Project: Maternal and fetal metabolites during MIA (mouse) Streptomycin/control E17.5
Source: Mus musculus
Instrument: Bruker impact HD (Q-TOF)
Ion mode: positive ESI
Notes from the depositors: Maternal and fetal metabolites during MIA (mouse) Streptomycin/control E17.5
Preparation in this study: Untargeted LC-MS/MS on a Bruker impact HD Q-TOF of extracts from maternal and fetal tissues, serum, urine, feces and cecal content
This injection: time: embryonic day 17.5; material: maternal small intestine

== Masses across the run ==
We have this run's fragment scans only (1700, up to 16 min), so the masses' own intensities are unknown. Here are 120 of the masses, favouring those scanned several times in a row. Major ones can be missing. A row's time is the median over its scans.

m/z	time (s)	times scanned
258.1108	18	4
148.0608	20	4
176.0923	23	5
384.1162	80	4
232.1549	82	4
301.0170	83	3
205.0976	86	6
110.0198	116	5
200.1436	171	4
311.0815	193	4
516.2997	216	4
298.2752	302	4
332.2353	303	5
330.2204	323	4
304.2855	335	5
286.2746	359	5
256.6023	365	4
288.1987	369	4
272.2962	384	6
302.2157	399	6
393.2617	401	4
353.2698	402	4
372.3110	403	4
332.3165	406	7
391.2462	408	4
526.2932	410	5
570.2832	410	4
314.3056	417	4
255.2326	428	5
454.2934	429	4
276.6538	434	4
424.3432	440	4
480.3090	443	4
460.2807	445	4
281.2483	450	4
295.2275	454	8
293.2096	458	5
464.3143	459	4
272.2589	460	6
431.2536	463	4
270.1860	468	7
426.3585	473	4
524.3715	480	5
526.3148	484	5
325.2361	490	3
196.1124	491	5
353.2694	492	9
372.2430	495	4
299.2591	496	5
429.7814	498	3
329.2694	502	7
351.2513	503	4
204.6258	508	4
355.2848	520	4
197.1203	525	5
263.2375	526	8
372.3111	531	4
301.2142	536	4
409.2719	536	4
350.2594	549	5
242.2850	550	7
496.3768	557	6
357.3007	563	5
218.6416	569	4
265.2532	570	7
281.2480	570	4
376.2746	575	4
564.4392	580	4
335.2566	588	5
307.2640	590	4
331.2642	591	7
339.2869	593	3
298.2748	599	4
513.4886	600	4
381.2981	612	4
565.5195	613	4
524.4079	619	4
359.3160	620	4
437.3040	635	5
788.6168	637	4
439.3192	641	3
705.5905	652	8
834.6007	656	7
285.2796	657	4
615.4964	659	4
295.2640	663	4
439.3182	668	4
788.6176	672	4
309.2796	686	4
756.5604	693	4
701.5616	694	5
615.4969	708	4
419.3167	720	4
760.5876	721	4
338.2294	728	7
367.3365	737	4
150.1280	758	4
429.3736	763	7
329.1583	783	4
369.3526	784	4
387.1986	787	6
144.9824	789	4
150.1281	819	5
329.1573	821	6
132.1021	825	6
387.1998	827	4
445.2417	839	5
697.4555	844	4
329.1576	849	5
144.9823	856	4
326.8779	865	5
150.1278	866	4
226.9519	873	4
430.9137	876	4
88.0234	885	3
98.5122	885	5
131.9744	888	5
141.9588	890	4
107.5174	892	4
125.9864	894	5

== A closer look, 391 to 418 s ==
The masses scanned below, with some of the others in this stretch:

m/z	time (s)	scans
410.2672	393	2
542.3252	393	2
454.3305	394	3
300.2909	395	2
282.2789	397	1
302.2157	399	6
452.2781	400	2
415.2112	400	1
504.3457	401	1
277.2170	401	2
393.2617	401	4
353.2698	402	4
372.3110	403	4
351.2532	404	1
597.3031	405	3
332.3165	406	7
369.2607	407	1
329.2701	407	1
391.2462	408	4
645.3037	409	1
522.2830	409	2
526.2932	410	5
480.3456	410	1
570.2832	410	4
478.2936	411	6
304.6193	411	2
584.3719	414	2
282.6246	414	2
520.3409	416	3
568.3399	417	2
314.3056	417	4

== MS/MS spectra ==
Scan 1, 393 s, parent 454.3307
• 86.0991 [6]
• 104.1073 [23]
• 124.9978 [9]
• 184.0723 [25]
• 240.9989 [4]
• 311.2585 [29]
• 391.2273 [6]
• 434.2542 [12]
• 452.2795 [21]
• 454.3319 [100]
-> Fragment formulas: 311.2585 C19H35O3+, 104.1073 C5H14NO+. A weak lead: LPC O-14:0, C22H48NO6P, [M+H]+.

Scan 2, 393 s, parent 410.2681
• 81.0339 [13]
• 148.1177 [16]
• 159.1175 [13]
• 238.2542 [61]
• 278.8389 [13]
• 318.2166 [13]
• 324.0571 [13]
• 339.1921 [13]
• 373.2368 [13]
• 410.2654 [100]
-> Low-mass fragments fit 159.1175 C12H15+, 81.0339 C5H5O+.

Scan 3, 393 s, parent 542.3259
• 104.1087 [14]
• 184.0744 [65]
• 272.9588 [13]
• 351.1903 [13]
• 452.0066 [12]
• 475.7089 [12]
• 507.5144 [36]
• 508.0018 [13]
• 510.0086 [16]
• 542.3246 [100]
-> A weak lead: LPC 20:5, C28H48NO7P, [M+H]+.

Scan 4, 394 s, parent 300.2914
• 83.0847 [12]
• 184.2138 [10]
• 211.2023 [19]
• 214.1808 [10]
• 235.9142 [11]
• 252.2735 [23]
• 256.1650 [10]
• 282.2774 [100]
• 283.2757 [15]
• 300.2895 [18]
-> Composition C18H38NO2+; not identified further. A better scan would help confirm this.

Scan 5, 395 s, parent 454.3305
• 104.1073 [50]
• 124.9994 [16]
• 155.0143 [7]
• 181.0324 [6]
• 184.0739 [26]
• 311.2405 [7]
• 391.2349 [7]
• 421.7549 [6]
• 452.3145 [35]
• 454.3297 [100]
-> Peaks explained: 184.0739 C5H15NO4P+, 124.9994 C2H6O4P+, 104.1073 C5H14NO+. Likely formula C22H48NO6P ([M+H]+, ion C22H49NO6P+). Confidence 0.78. Class: Glycerophospholipids.

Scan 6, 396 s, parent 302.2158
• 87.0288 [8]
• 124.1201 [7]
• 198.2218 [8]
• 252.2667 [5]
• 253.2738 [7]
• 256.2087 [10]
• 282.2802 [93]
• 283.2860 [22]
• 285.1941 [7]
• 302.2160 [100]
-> Ion formula probably C16H32NO2S+. A better scan would help confirm this. Much of the strong signal is not assigned to this ion.

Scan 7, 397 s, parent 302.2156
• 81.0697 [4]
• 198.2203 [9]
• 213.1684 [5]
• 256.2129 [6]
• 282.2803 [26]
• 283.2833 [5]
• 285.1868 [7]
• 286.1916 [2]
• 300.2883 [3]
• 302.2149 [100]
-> Ion formula probably C16H32NO2S+. A better scan would help confirm this.

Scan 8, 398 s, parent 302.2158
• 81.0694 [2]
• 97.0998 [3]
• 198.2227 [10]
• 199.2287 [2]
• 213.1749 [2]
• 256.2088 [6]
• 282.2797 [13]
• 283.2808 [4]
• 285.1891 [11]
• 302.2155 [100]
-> Assigned ions: 285.1891 C16H29O2S+, 256.2088 C15H30NS+, 198.2227 C13H28N+, 81.0694 C6H9+. Ion formula probably C16H32NO2S+. Confidence 0.64.
Structure candidates for C16H31NO2S [M+H]+, most likely first:
  2-dodecyl-1,3-thiazolidine-4-carboxylic acid, CCCCCCCCCCCCC1NC(C(=O)O)CS1: 0.22
  something else: 0.78

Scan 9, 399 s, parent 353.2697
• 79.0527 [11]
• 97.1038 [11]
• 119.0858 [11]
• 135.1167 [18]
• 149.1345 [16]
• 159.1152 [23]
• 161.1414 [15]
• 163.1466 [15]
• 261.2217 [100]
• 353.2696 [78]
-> Fragment formulas: 261.2217 C18H29O+, 135.1167 C10H15+. Composition C21H37O4+; not identified further. Confidence 0.98.

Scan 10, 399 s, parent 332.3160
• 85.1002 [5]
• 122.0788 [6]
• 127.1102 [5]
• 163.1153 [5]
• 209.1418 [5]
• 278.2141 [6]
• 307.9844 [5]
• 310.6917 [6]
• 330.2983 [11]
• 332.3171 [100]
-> Ion formula probably C19H42NO3+. A better scan would help confirm this.

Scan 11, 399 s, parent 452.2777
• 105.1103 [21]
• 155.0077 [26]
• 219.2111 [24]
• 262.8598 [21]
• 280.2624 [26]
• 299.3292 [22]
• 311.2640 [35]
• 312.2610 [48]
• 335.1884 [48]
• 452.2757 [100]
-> Ion formula probably C21H43NO7P+.

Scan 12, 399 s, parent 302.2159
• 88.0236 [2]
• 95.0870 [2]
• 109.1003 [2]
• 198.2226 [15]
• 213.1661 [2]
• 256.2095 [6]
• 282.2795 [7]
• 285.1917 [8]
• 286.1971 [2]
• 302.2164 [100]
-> Ion formula probably C16H32NO2S+. A better scan would help confirm this.

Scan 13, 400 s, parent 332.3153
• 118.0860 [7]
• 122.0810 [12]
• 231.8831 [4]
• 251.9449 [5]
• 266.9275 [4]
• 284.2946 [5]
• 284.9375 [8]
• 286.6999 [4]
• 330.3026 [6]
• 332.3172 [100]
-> Ion formula probably C19H42NO3+. A better scan would help confirm this.

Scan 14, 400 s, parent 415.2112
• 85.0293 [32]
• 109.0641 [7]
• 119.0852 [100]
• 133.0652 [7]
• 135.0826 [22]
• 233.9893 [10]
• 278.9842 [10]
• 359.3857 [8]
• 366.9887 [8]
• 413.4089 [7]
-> Ion formula probably C24H31O6+. Confidence 0.57.
Structure candidates, most likely first:
  Dimethyldibenzylidene sorbitol, Cc1ccc(C2OC3COC(c4ccc(C)c(C)c4)OC3C(C(O)CO)O2)cc1C as [M+H]+: 0.14
  CCc1ccc(C2OC3COC(c4ccc(CC)cc4)OC3C(C(O)CO)O2)cc1 as [M+H]+: 0.06
  Schizandrin, COc1cc2c(c(OC)c1OC)-c1c(cc(OC)c(OC)c1OC)CC(C)(O)C(C)C2 as [M+H-H2O]+: 0.05
  something else: 0.75

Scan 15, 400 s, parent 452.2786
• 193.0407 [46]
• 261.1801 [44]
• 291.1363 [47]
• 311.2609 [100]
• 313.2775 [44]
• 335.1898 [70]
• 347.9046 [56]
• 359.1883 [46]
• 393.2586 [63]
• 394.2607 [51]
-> Ion formula probably C21H43NO7P+. A better scan would help confirm this.

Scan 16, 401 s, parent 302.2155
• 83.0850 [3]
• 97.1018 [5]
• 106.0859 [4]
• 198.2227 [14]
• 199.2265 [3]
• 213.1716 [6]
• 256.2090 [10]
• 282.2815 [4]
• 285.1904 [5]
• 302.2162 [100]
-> Ion formula probably C16H32NO2S+. A better scan would help confirm this. Confidence 0.77.
Structure candidates for C16H31NO2S [M+H]+, most likely first:
  2-dodecyl-1,3-thiazolidine-4-carboxylic acid, CCCCCCCCCCCCC1NC(C(=O)O)CS1: 0.14
  something else: 0.86

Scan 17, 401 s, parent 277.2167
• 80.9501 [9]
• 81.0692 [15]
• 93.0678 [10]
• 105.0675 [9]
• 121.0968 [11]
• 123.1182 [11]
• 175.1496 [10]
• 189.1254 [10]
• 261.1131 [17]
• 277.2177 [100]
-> Ion formula probably C18H29O2+. The call may need more than this one scan.

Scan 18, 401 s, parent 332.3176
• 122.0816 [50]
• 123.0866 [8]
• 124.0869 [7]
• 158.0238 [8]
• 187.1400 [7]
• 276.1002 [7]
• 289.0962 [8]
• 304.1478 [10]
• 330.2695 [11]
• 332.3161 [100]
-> Ion formula probably C19H42NO3+. A better scan would help confirm this.

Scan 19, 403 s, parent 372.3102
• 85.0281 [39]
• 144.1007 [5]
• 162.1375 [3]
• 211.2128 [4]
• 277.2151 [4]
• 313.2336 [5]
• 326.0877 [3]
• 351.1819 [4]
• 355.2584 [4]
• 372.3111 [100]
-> Ion formula probably C21H42NO4+. Confidence 0.59. Class: Fatty Acyls.

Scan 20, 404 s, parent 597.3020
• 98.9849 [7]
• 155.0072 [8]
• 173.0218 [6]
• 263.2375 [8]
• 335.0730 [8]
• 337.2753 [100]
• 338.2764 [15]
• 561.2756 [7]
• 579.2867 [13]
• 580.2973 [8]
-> Assigned product ions: 337.2753 C21H37O3+, 335.0730 C9H20O11P+, 263.2375 C18H31O+. A weak lead: LPI 18:2, C27H49O12P, [M+H]+. Confidence 0.58.

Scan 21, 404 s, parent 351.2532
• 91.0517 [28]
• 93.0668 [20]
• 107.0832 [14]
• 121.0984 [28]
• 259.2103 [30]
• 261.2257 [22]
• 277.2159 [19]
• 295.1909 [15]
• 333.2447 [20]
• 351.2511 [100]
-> Neutral losses: C4H8 to 295.1909.

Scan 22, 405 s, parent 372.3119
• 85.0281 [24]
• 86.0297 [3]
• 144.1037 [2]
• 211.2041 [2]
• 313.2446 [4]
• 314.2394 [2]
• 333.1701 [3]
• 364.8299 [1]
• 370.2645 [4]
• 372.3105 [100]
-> Composition C21H42NO4+; not identified further. Confidence 0.99. Class: Fatty Acyls.

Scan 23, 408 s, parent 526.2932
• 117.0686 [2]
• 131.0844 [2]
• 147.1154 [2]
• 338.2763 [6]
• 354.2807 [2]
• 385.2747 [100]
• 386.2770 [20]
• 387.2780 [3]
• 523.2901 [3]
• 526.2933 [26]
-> lysophosphatidylethanolamine; LPE 22:6; C27H44NO7P; [M+H]+. The chain is known only by its carbons and double bonds.

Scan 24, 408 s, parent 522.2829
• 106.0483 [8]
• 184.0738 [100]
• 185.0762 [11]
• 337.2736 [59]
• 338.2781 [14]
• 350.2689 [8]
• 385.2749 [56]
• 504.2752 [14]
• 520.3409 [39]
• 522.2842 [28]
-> Assigned ions: 350.2689 C21H36NO3+, 337.2736 C21H37O3+, 184.0738 C5H15NO4P+. A weak lead: LPS 18:2, C24H44NO9P, [M+H]+. Confidence 0.65.

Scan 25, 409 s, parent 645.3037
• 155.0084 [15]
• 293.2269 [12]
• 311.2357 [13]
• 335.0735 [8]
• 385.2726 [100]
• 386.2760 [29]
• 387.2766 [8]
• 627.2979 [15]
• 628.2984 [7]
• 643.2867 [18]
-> Assigned ions: 335.0735 C9H20O11P+, 311.2357 C15H36O4P+, 293.2269 C22H29+. A weak lead: LPI 22:6, C31H49O12P, [M+H]+. Confidence 0.50.

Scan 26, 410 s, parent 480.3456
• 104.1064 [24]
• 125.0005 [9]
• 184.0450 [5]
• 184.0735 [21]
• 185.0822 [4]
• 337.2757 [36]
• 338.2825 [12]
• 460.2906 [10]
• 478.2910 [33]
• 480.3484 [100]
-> Low-mass fragments fit 104.1064 C5H14NO+.

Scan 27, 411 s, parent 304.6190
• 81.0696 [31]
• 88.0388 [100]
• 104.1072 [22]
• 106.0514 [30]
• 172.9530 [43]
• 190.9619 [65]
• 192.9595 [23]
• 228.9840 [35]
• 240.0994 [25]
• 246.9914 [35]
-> Low-mass fragments fit 104.1072 C5H14NO+, 88.0388 C3H6NO2+, 81.0696 C6H9+.

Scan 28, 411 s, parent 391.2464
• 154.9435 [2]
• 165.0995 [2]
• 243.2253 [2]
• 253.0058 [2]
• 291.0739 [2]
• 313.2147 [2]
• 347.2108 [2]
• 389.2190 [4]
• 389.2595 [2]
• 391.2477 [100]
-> Unassigned.

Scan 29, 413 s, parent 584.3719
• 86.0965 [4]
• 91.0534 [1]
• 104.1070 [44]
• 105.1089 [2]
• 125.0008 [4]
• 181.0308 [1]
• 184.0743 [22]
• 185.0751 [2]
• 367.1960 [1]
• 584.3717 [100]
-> Fragments: 184.0743 C5H15NO4P+, 104.1070 C5H14NO+. Level 3: LPC 23:5 | C31H54NO7P | [M+H]+.

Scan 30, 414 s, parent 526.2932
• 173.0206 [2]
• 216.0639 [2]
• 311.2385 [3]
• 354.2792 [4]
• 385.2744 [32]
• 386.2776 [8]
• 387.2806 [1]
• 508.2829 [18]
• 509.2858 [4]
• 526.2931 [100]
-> Fragments: 508.2829 C27H43NO6P+, 385.2744 C25H37O3+, 354.2792 C24H36NO+, 311.2385 C22H31O+, 216.0639 C5H15NO6P+, 173.0206 C3H10O6P+. lysophosphatidylethanolamine; LPE 22:6; C27H44NO7P; [M+H]+.

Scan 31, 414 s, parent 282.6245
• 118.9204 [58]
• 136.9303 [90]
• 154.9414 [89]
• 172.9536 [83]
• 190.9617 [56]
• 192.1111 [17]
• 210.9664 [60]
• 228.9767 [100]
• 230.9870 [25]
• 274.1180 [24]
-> Likely inorganic or metal-containing ion. Confidence 0.80.

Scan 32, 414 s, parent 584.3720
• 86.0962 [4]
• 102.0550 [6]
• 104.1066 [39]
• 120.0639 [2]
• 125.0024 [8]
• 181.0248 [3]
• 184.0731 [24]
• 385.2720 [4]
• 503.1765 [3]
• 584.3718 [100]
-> Assigned ions: 184.0731 C5H15NO4P+, 104.1066 C5H14NO+, 102.0550 C4H8NO2+. Level 3: LPC 23:5 | C31H54NO7P | [M+H]+. The chain is known only by its carbons and double bonds.

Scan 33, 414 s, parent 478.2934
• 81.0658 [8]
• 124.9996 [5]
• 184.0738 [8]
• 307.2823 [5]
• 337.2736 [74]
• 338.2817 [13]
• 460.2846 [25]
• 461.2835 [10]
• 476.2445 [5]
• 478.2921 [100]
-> Assigned ions: 460.2846 C23H43NO6P+, 338.2817 C17H41NO3P+, 337.2736 C21H37O3+, 184.0738 C5H15NO4P+, 124.9996 C2H6O4P+. Composition C23H45NO7P+; not identified further. Confidence 0.99. Class: Glycerophospholipids.

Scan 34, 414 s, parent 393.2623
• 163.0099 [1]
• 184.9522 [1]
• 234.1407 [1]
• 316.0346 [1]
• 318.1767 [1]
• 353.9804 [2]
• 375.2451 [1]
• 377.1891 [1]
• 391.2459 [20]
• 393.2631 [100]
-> Ion formula probably C21H38NaO5+. This ion alone may not settle the call.

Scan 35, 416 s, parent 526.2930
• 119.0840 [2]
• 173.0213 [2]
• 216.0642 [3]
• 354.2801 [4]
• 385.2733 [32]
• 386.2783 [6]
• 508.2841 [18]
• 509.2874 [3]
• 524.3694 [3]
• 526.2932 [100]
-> Fragments: 508.2841 C27H43NO6P+, 354.2801 C24H36NO+, 216.0642 C5H15NO6P+. Level 3: LPE 22:6 | C27H44NO7P | [M+H]+.

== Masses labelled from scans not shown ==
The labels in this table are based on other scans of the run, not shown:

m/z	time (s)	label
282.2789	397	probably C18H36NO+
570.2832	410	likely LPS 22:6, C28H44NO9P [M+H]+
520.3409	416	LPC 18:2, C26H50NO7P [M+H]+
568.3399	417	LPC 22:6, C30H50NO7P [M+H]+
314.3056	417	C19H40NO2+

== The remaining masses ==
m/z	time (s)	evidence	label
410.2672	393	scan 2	no label
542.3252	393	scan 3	tentatively LPC 20:5, C28H48NO7P [M+H]+
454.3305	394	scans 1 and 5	tentatively LPC O-14:0, C22H48NO6P [M+H]+
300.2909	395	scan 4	probably C18H38NO2+
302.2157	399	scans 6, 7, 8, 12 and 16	tentatively C16H32NO2S+ (the spectrum may be mixed)
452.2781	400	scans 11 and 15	tentatively C21H43NO7P+
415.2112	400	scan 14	tentatively C24H31O6+
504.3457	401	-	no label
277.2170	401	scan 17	tentatively C18H29O2+
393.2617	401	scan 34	tentatively C21H38NaO5+
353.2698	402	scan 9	C21H37O4+
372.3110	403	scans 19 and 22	tentatively C21H42NO4+
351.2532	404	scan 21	no label
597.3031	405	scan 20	tentatively LPI 18:2, C27H49O12P [M+H]+
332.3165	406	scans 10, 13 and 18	tentatively C19H42NO3+
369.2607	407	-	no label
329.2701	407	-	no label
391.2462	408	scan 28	no label
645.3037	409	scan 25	tentatively LPI 22:6, C31H49O12P [M+H]+
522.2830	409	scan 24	tentatively LPS 18:2, C24H44NO9P [M+H]+
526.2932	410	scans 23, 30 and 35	LPE 22:6, C27H44NO7P [M+H]+
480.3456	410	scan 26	no label
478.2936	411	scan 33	C23H45NO7P+
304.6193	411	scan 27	no label
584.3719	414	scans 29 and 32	LPC 23:5, C31H54NO7P [M+H]+
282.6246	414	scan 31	probably an inorganic or metal-containing ion